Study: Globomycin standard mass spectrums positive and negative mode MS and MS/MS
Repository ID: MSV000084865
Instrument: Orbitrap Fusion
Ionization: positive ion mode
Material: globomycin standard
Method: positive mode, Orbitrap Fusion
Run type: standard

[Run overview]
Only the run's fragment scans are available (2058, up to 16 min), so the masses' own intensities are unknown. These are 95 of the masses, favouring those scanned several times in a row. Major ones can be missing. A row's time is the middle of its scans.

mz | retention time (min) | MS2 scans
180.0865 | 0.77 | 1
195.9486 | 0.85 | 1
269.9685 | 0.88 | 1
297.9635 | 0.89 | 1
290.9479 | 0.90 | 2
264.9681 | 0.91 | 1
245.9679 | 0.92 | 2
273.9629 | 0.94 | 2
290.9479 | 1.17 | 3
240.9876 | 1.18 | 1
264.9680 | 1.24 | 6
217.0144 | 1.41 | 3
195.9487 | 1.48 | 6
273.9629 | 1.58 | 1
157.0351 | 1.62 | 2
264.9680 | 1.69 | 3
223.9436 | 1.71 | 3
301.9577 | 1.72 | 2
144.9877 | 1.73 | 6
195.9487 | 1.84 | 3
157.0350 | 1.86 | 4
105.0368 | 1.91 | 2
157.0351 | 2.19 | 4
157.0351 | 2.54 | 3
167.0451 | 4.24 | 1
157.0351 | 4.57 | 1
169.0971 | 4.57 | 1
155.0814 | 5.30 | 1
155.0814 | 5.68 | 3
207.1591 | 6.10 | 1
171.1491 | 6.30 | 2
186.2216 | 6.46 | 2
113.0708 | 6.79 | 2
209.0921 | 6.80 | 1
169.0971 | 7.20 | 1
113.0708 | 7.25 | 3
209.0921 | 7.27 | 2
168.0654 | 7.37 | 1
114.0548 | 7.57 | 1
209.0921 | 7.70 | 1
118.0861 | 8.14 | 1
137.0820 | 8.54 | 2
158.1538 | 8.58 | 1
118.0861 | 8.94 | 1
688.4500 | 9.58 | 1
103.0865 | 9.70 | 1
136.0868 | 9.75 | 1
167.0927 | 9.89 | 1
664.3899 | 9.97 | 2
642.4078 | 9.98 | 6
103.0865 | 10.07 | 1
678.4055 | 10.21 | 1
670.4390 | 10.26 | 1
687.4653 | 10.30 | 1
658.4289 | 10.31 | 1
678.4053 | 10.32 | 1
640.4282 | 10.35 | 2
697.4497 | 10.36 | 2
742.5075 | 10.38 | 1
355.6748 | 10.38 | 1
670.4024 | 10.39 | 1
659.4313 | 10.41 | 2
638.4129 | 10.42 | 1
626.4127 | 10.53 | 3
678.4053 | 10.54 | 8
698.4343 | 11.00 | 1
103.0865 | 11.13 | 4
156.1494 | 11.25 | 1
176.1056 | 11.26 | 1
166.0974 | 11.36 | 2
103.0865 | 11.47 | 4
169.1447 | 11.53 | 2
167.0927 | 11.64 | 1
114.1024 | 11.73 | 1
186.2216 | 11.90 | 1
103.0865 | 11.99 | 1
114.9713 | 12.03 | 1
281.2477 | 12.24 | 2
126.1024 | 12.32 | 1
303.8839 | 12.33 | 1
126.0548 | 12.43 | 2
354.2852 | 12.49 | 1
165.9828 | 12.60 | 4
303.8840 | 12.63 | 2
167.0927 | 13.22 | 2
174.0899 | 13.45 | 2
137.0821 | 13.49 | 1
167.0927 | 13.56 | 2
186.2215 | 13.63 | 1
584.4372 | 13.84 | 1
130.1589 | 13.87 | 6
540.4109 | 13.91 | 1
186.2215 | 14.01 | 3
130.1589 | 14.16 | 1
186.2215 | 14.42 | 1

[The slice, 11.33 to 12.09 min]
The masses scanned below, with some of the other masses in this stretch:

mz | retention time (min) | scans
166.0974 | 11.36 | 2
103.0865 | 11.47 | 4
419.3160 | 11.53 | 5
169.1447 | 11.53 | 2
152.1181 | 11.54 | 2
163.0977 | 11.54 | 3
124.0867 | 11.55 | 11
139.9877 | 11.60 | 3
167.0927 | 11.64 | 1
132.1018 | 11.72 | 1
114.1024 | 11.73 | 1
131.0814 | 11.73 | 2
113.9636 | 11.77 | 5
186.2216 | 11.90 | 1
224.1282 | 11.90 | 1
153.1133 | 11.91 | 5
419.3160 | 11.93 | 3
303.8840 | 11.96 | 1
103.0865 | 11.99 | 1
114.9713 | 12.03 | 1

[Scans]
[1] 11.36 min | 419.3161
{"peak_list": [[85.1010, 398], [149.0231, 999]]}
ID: C26H43O4+; most likely C26H42O4 as [M+H]+. No structure assigned. Estimated probability 0.99. Class: Benzene and substituted derivatives.
Annotated peaks: m/z 85.1010 C6H13+; m/z 149.0231 C8H5O3+

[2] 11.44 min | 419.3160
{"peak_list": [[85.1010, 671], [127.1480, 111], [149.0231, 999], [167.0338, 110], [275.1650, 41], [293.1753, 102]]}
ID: [M+H]+ of C26H42O4; probably Diisononyl phthalate, CC(C)CCCCCCOC(=O)c1ccccc1C(=O)OCCCCCCC(C)C or a near isomer. Estimated probability 0.84. Class: Benzene and substituted derivatives.
Possible structures for C26H42O4 [M+H]+ (probability): 0.36 Diisononyl phthalate, CC(C)CCCCCCOC(=O)c1ccccc1C(=O)OCCCCCCC(C)C; 0.08 Bis(3,5,5-trimethylhexyl) phthalate, CC(CCOC(=O)c1ccccc1C(=O)OCCC(C)CC(C)(C)C)CC(C)(C)C; 0.56 something else
Annotated peaks: m/z 85.1010 C6H13+; m/z 127.1480 C9H19+; m/z 149.0231 C8H5O3+; m/z 167.0338 C8H7O4+; m/z 293.1753 C17H25O4+

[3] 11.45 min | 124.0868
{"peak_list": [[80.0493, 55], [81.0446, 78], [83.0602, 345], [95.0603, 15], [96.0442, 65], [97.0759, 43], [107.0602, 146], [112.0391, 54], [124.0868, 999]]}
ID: Composition C6H10N3+; not identified further. Estimated probability 1.00.
Annotated peaks: m/z 80.0493 C5H6N+ (loss of CH4N2); m/z 81.0446 C4H5N2+ (loss of C2H5N); m/z 83.0602 C4H7N2+ (loss of C2H3N); m/z 95.0603 C5H7N2+ (loss of CH3N); m/z 97.0759 C5H9N2+ (loss of HCN); m/z 107.0602 C6H7N2+ (loss of NH3); m/z 124.0868 precursor

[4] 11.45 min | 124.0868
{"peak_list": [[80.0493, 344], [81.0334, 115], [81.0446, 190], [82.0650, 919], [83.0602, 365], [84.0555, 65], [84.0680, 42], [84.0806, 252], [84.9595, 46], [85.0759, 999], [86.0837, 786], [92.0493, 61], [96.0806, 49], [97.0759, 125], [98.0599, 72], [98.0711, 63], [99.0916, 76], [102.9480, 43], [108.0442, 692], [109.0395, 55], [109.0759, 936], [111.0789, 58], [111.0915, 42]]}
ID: Composition C6H10N3+; not identified further. Estimated probability 0.91.
Annotated peaks: m/z 80.0493 C5H6N+ (loss of CH4N2); m/z 81.0446 C4H5N2+ (loss of C2H5N); m/z 82.0650 C5H8N+ (loss of CH2N2); m/z 83.0602 C4H7N2+ (loss of C2H3N); m/z 84.0555 C3H6N3+ (loss of C3H4); m/z 84.0806 C5H10N+ (loss of CN2); m/z 85.0759 C4H9N2+ (loss of C2HN); m/z 97.0759 C5H9N2+ (loss of HCN); m/z 98.0711 C4H8N3+ (loss of C2H2)

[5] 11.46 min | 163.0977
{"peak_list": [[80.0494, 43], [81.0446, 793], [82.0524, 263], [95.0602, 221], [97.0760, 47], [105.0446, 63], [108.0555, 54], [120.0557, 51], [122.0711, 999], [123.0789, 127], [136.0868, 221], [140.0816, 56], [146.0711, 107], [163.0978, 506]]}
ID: Composition C8H11N4+; not identified further. Estimated probability 1.00.
Annotated peaks: m/z 80.0494 C5H6N+ (loss of C3H5N3); m/z 81.0446 C4H5N2+ (loss of C4H6N2); m/z 95.0602 C5H7N2+ (loss of C3H4N2); m/z 97.0760 C5H9N2+ (loss of C3H2N2); m/z 105.0446 C6H5N2+ (loss of C2H6N2); m/z 108.0555 C5H6N3+ (loss of C3H5N); m/z 120.0557 C6H6N3+ (loss of C2H5N); m/z 122.0711 C6H8N3+ (loss of C2H3N); m/z 123.0789 C6H9N3+•; m/z 136.0868 C7H10N3+ (loss of HCN); m/z 146.0711 C8H8N3+ (loss of NH3); m/z 163.0978 precursor

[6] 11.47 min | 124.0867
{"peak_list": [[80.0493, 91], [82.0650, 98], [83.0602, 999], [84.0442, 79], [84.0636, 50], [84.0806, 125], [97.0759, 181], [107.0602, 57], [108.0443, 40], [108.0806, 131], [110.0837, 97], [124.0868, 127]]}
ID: Composition C6H10N3+; not identified further. Estimated probability 1.00.
Annotated peaks: m/z 80.0493 C5H6N+ (loss of CH4N2); m/z 82.0650 C5H8N+ (loss of CH2N2); m/z 83.0602 C4H7N2+ (loss of C2H3N); m/z 84.0806 C5H10N+ (loss of CN2); m/z 97.0759 C5H9N2+ (loss of HCN); m/z 107.0602 C6H7N2+ (loss of NH3); m/z 124.0868 precursor

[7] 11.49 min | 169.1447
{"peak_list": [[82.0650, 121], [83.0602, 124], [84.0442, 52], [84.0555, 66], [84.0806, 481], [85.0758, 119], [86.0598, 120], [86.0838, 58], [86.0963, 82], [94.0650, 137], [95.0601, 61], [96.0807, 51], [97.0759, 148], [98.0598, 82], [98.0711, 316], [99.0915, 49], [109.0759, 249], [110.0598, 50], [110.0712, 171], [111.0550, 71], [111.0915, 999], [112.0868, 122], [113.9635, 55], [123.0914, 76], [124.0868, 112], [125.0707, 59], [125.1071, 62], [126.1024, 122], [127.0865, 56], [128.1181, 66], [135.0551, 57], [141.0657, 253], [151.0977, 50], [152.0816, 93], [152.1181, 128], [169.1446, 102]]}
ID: Composition C8H17N4+; not identified further. Estimated probability 0.99.
Annotated peaks: m/z 82.0650 C5H8N+ (loss of C3H9N3); m/z 83.0602 C4H7N2+ (loss of C4H10N2); m/z 84.0555 C3H6N3+ (loss of C5H11N); m/z 84.0806 C5H10N+ (loss of C3H7N3); m/z 85.0758 C4H9N2+ (loss of C4H8N2); m/z 86.0963 C5H12N+ (loss of C3H5N3); m/z 94.0650 C6H8N+ (loss of C2H9N3); m/z 95.0601 C5H7N2+ (loss of C3H10N2); m/z 96.0807 C6H10N+ (loss of C2H7N3); m/z 97.0759 C5H9N2+ (loss of C3H8N2); m/z 98.0711 C4H8N3+ (loss of C4H9N); m/z 99.0915 C5H11N2+ (loss of C3H6N2); m/z 109.0759 C6H9N2+ (loss of C2H8N2); m/z 110.0712 C5H8N3+ (loss of C3H9N); m/z 111.0915 C6H11N2+ (loss of C2H6N2); m/z 112.0868 C5H10N3+ (loss of C3H7N); m/z 123.0914 C7H11N2+ (loss of CH6N2); m/z 124.0868 C6H10N3+ (loss of C2H7N); m/z 125.1071 C7H13N2+ (loss of CH4N2); m/z 126.1024 C6H12N3+ (loss of C2H5N); m/z 128.1181 C6H14N3+ (loss of C2H3N); m/z 152.1181 C8H14N3+ (loss of NH3); m/z 169.1446 precursor

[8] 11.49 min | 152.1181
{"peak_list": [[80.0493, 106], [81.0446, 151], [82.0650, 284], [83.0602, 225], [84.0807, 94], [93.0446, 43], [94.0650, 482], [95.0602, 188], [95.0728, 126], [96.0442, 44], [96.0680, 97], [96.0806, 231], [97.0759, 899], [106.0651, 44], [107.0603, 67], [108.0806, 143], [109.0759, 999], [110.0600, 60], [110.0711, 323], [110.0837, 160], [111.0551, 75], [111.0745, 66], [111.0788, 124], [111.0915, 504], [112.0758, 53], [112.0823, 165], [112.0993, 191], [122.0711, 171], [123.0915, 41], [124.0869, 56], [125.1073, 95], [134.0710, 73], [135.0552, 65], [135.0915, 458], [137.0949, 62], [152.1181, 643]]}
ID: Composition C8H14N3+; not identified further. Estimated probability 0.99.
Annotated peaks: m/z 80.0493 C5H6N+ (loss of C3H8N2); m/z 81.0446 C4H5N2+ (loss of C4H9N); m/z 82.0650 C5H8N+ (loss of C3H6N2); m/z 83.0602 C4H7N2+ (loss of C4H7N); m/z 84.0807 C5H10N+ (loss of C3H4N2); m/z 93.0446 C5H5N2+ (loss of C3H9N); m/z 94.0650 C6H8N+ (loss of C2H6N2); m/z 95.0602 C5H7N2+ (loss of C3H7N); m/z 96.0806 C6H10N+ (loss of C2H4N2); m/z 97.0759 C5H9N2+ (loss of C3H5N); m/z 106.0651 C7H8N+ (loss of CH6N2); m/z 107.0603 C6H7N2+ (loss of C2H7N); m/z 108.0806 C7H10N+ (loss of CH4N2); m/z 109.0759 C6H9N2+ (loss of C2H5N); m/z 110.0711 C5H8N3+ (loss of C3H6); m/z 111.0915 C6H11N2+ (loss of C2H3N); m/z 122.0711 C6H8N3+ (loss of C2H6); m/z 123.0915 C7H11N2+ (loss of CH3N); m/z 124.0869 C6H10N3+ (loss of C2H4); m/z 125.1073 C7H13N2+ (loss of HCN); m/z 135.0915 C8H11N2+ (loss of NH3); m/z 152.1181 precursor

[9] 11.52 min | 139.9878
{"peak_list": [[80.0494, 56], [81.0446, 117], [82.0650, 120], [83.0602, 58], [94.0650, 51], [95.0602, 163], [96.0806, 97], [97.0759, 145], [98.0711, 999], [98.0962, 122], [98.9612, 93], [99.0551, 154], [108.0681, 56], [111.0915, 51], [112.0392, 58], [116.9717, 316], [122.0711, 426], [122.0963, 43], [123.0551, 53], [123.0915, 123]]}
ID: Unassigned.

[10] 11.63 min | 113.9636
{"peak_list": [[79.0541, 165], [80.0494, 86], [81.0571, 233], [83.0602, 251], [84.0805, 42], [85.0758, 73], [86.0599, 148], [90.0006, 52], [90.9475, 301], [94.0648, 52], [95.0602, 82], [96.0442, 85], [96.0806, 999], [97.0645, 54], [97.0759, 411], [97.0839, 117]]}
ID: No annotation.

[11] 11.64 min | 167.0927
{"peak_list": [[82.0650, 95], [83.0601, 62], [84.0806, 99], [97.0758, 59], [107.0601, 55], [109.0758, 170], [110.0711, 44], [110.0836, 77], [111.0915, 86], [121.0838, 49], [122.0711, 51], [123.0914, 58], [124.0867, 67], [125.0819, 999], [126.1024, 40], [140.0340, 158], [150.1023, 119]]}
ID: C7H11N4O+; most likely C7H10N4O as [M+H]+. No structure assigned. Estimated probability 0.86. Class: Organonitrogen compounds.
Possible structures for C7H10N4O [M+H]+ (probability): 0.09 CC(=O)Nc1nc(C)nc(C)n1 (in silico); 0.05 CC(=O)Nc1nnc(C)c(C)n1 (in silico); 0.04 N-(4-amino-2-methylpyrimidin-5-yl)acetamide, CC(=O)Nc1cnc(C)nc1N; 0.82 something else
Annotated peaks: m/z 82.0650 C5H8N+ (loss of C2H3N3O); m/z 83.0601 C4H7N2+ (loss of C3H4N2O); m/z 84.0806 C5H10N+ (loss of C2HN3O); m/z 97.0758 C5H9N2+ (loss of C2H2N2O); m/z 107.0601 C6H7N2+ (loss of CH4N2O); m/z 109.0758 C6H9N2+ (loss of CH2N2O); m/z 110.0711 C5H8N3+ (loss of C2H3NO); m/z 111.0915 C6H11N2+ (loss of CN2O); m/z 122.0711 C6H8N3+ (loss of CH3NO); m/z 124.0867 C6H10N3+ (loss of HNCO); m/z 125.0819 C5H9N4+ (loss of C2H2O)

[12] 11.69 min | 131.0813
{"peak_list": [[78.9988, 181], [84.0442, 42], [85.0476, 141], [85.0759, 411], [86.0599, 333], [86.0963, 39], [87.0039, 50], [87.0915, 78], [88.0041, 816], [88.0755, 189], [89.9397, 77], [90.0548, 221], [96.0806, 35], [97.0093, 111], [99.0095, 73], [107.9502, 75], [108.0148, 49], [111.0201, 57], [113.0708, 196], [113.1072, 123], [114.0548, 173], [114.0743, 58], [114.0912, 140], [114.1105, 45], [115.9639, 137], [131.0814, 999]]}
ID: C5H11N2O2+; most likely C5H10N2O2 as [M+H]+. No structure assigned.

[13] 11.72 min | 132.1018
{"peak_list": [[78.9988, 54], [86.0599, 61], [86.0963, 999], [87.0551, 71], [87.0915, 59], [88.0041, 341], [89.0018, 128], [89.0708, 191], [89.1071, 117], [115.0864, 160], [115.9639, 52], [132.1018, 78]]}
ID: C6H14NO2+; most likely C6H13NO2 as [M+H]+. No structure assigned. Estimated probability 0.94. Class: Carboxylic acids and derivatives.
Possible structures for C6H13NO2 [M+H]+ (probability): 0.06 Leucine, CC(C)CC(N)C(=O)O; 0.06 Isoleucine, CCC(C)C(N)C(=O)O; 0.04 Norleucine, CCCCC(N)C(=O)O; 0.84 something else
Annotated peaks: m/z 86.0599 C4H8NO+ (loss of C2H6O); m/z 86.0963 C5H12N+ (loss of CH2O2); m/z 132.1018 precursor

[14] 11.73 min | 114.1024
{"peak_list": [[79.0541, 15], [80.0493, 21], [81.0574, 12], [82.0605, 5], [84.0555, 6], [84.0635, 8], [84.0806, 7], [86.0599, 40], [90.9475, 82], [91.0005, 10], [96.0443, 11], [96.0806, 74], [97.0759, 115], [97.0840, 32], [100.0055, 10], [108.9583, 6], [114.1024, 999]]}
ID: C5H12N3+; most likely C5H11N3 as [M+H]+. No structure assigned.

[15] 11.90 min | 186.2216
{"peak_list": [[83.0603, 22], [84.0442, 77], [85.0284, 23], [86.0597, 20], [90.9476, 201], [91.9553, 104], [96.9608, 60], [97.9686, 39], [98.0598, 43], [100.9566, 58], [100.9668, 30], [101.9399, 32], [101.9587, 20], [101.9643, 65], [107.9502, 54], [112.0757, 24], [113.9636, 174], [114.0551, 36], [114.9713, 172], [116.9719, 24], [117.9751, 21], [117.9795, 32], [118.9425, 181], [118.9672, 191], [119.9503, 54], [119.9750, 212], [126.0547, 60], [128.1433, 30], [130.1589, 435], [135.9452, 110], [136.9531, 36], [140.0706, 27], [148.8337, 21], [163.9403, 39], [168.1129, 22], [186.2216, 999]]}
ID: Composition C12H28N+; not identified further.

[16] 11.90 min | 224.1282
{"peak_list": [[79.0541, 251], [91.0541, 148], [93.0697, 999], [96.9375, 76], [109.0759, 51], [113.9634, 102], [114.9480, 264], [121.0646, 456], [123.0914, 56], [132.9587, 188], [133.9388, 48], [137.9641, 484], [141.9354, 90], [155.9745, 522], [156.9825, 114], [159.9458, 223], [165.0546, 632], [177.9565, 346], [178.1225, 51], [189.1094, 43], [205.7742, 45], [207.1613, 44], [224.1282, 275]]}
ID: Best ion formula, uncertain: C12H18NO3+. Estimated probability 0.82.
Annotated peaks: m/z 79.0541 C6H7+; m/z 91.0541 C7H7+; m/z 93.0697 C7H9+; m/z 121.0646 C8H9O+; m/z 165.0546 C9H9O3+ (loss of C3H9N); m/z 178.1225 C11H16NO+ (loss of CH2O2); m/z 224.1282 precursor

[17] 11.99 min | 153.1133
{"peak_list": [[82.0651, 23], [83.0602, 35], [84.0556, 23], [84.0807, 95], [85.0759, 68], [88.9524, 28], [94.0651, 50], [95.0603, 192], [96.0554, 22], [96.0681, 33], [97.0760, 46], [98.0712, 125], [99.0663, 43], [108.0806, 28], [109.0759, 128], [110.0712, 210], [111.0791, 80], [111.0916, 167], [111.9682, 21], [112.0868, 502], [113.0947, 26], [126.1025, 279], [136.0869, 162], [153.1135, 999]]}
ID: Composition C7H13N4+; not identified further. Estimated probability 1.00.
Annotated peaks: m/z 82.0651 C5H8N+ (loss of C2H5N3); m/z 83.0602 C4H7N2+ (loss of C3H6N2); m/z 84.0556 C3H6N3+ (loss of C4H7N); m/z 84.0807 C5H10N+ (loss of C2H3N3); m/z 85.0759 C4H9N2+ (loss of C3H4N2); m/z 94.0651 C6H8N+ (loss of CH5N3); m/z 95.0603 C5H7N2+ (loss of C2H6N2); m/z 96.0554 C4H6N3+ (loss of C3H7N); m/z 97.0760 C5H9N2+ (loss of C2H4N2); m/z 98.0712 C4H8N3+ (loss of C3H5N); m/z 109.0759 C6H9N2+ (loss of CH4N2); m/z 110.0712 C5H8N3+ (loss of C2H5N); m/z 111.0916 C6H11N2+ (loss of CH2N2); m/z 112.0868 C5H10N3+ (loss of C2H3N); m/z 126.1025 C6H12N3+ (loss of HCN); m/z 136.0869 C7H10N3+ (loss of NH3); m/z 153.1135 precursor

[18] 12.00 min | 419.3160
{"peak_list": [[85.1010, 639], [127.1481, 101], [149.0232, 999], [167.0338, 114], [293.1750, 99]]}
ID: [M+H]+ of C26H42O4; probably Diisononyl phthalate, CC(C)CCCCCCOC(=O)c1ccccc1C(=O)OCCCCCCC(C)C or a near isomer. Estimated probability 0.84. Class: Benzene and substituted derivatives.
Possible structures for C26H42O4 [M+H]+ (probability): 0.36 Diisononyl phthalate, CC(C)CCCCCCOC(=O)c1ccccc1C(=O)OCCCCCCC(C)C; 0.08 Bis(3,5,5-trimethylhexyl) phthalate, CC(CCOC(=O)c1ccccc1C(=O)OCCC(C)CC(C)(C)C)CC(C)(C)C; 0.56 something else
Annotated peaks: m/z 85.1010 C6H13+; m/z 127.1481 C9H19+; m/z 149.0232 C8H5O3+; m/z 167.0338 C8H7O4+; m/z 293.1750 C17H25O4+

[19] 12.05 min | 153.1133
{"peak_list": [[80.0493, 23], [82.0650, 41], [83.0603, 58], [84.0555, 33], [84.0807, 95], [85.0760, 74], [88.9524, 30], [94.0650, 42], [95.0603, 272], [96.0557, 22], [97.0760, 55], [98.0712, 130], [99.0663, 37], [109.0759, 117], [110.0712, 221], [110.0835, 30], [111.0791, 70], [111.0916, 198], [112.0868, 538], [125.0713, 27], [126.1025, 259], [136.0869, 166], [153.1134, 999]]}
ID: Composition C7H13N4+; not identified further. Estimated probability 1.00.
Annotated peaks: m/z 80.0493 C5H6N+ (loss of C2H7N3); m/z 82.0650 C5H8N+ (loss of C2H5N3); m/z 83.0603 C4H7N2+ (loss of C3H6N2); m/z 84.0555 C3H6N3+ (loss of C4H7N); m/z 84.0807 C5H10N+ (loss of C2H3N3); m/z 85.0760 C4H9N2+ (loss of C3H4N2); m/z 94.0650 C6H8N+ (loss of CH5N3); m/z 95.0603 C5H7N2+ (loss of C2H6N2); m/z 96.0557 C4H6N3+ (loss of C3H7N); m/z 97.0760 C5H9N2+ (loss of C2H4N2); m/z 98.0712 C4H8N3+ (loss of C3H5N); m/z 109.0759 C6H9N2+ (loss of CH4N2); m/z 110.0712 C5H8N3+ (loss of C2H5N); m/z 111.0916 C6H11N2+ (loss of CH2N2); m/z 112.0868 C5H10N3+ (loss of C2H3N); m/z 126.1025 C6H12N3+ (loss of HCN); m/z 136.0869 C7H10N3+ (loss of NH3); m/z 153.1134 precursor

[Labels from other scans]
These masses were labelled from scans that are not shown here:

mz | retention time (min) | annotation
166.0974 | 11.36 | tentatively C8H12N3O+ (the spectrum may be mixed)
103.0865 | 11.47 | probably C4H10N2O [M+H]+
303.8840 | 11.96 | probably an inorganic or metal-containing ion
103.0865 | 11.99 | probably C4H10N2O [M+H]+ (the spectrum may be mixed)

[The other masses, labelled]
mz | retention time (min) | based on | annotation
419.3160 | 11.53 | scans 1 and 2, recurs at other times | likely Diisononyl phthalate or an isomer, C26H42O4 [M+H]+, usually a lab contaminant (perhaps background, or a peak's tail)
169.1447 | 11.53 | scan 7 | C8H17N4+
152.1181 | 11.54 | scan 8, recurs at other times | C8H14N3+ (perhaps background, or a peak's tail)
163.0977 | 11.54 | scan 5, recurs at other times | C8H11N4+ (perhaps background, or a peak's tail)
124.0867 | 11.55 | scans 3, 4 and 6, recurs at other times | C6H10N3+ (perhaps background, or a peak's tail)
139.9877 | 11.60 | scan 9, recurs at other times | not assigned (perhaps background, or a peak's tail)
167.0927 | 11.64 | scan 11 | probably C7H10N4O [M+H]+
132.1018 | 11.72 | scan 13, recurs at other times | probably C6H13NO2 [M+H]+ (perhaps background, or a peak's tail)
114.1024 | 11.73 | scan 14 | probably C5H11N3 [M+H]+
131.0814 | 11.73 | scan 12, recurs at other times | probably C5H10N2O2 [M+H]+ (perhaps background, or a peak's tail)
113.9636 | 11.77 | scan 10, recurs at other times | not assigned (perhaps background, or a peak's tail)
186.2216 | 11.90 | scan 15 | probably C12H28N+
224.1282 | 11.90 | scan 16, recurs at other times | tentatively C12H18NO3+ (perhaps background, or a peak's tail)
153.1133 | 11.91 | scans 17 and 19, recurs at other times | C7H13N4+ (perhaps background, or a peak's tail)
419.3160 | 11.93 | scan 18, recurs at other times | likely Diisononyl phthalate or an isomer, C26H42O4 [M+H]+, usually a lab contaminant (perhaps background, or a peak's tail)
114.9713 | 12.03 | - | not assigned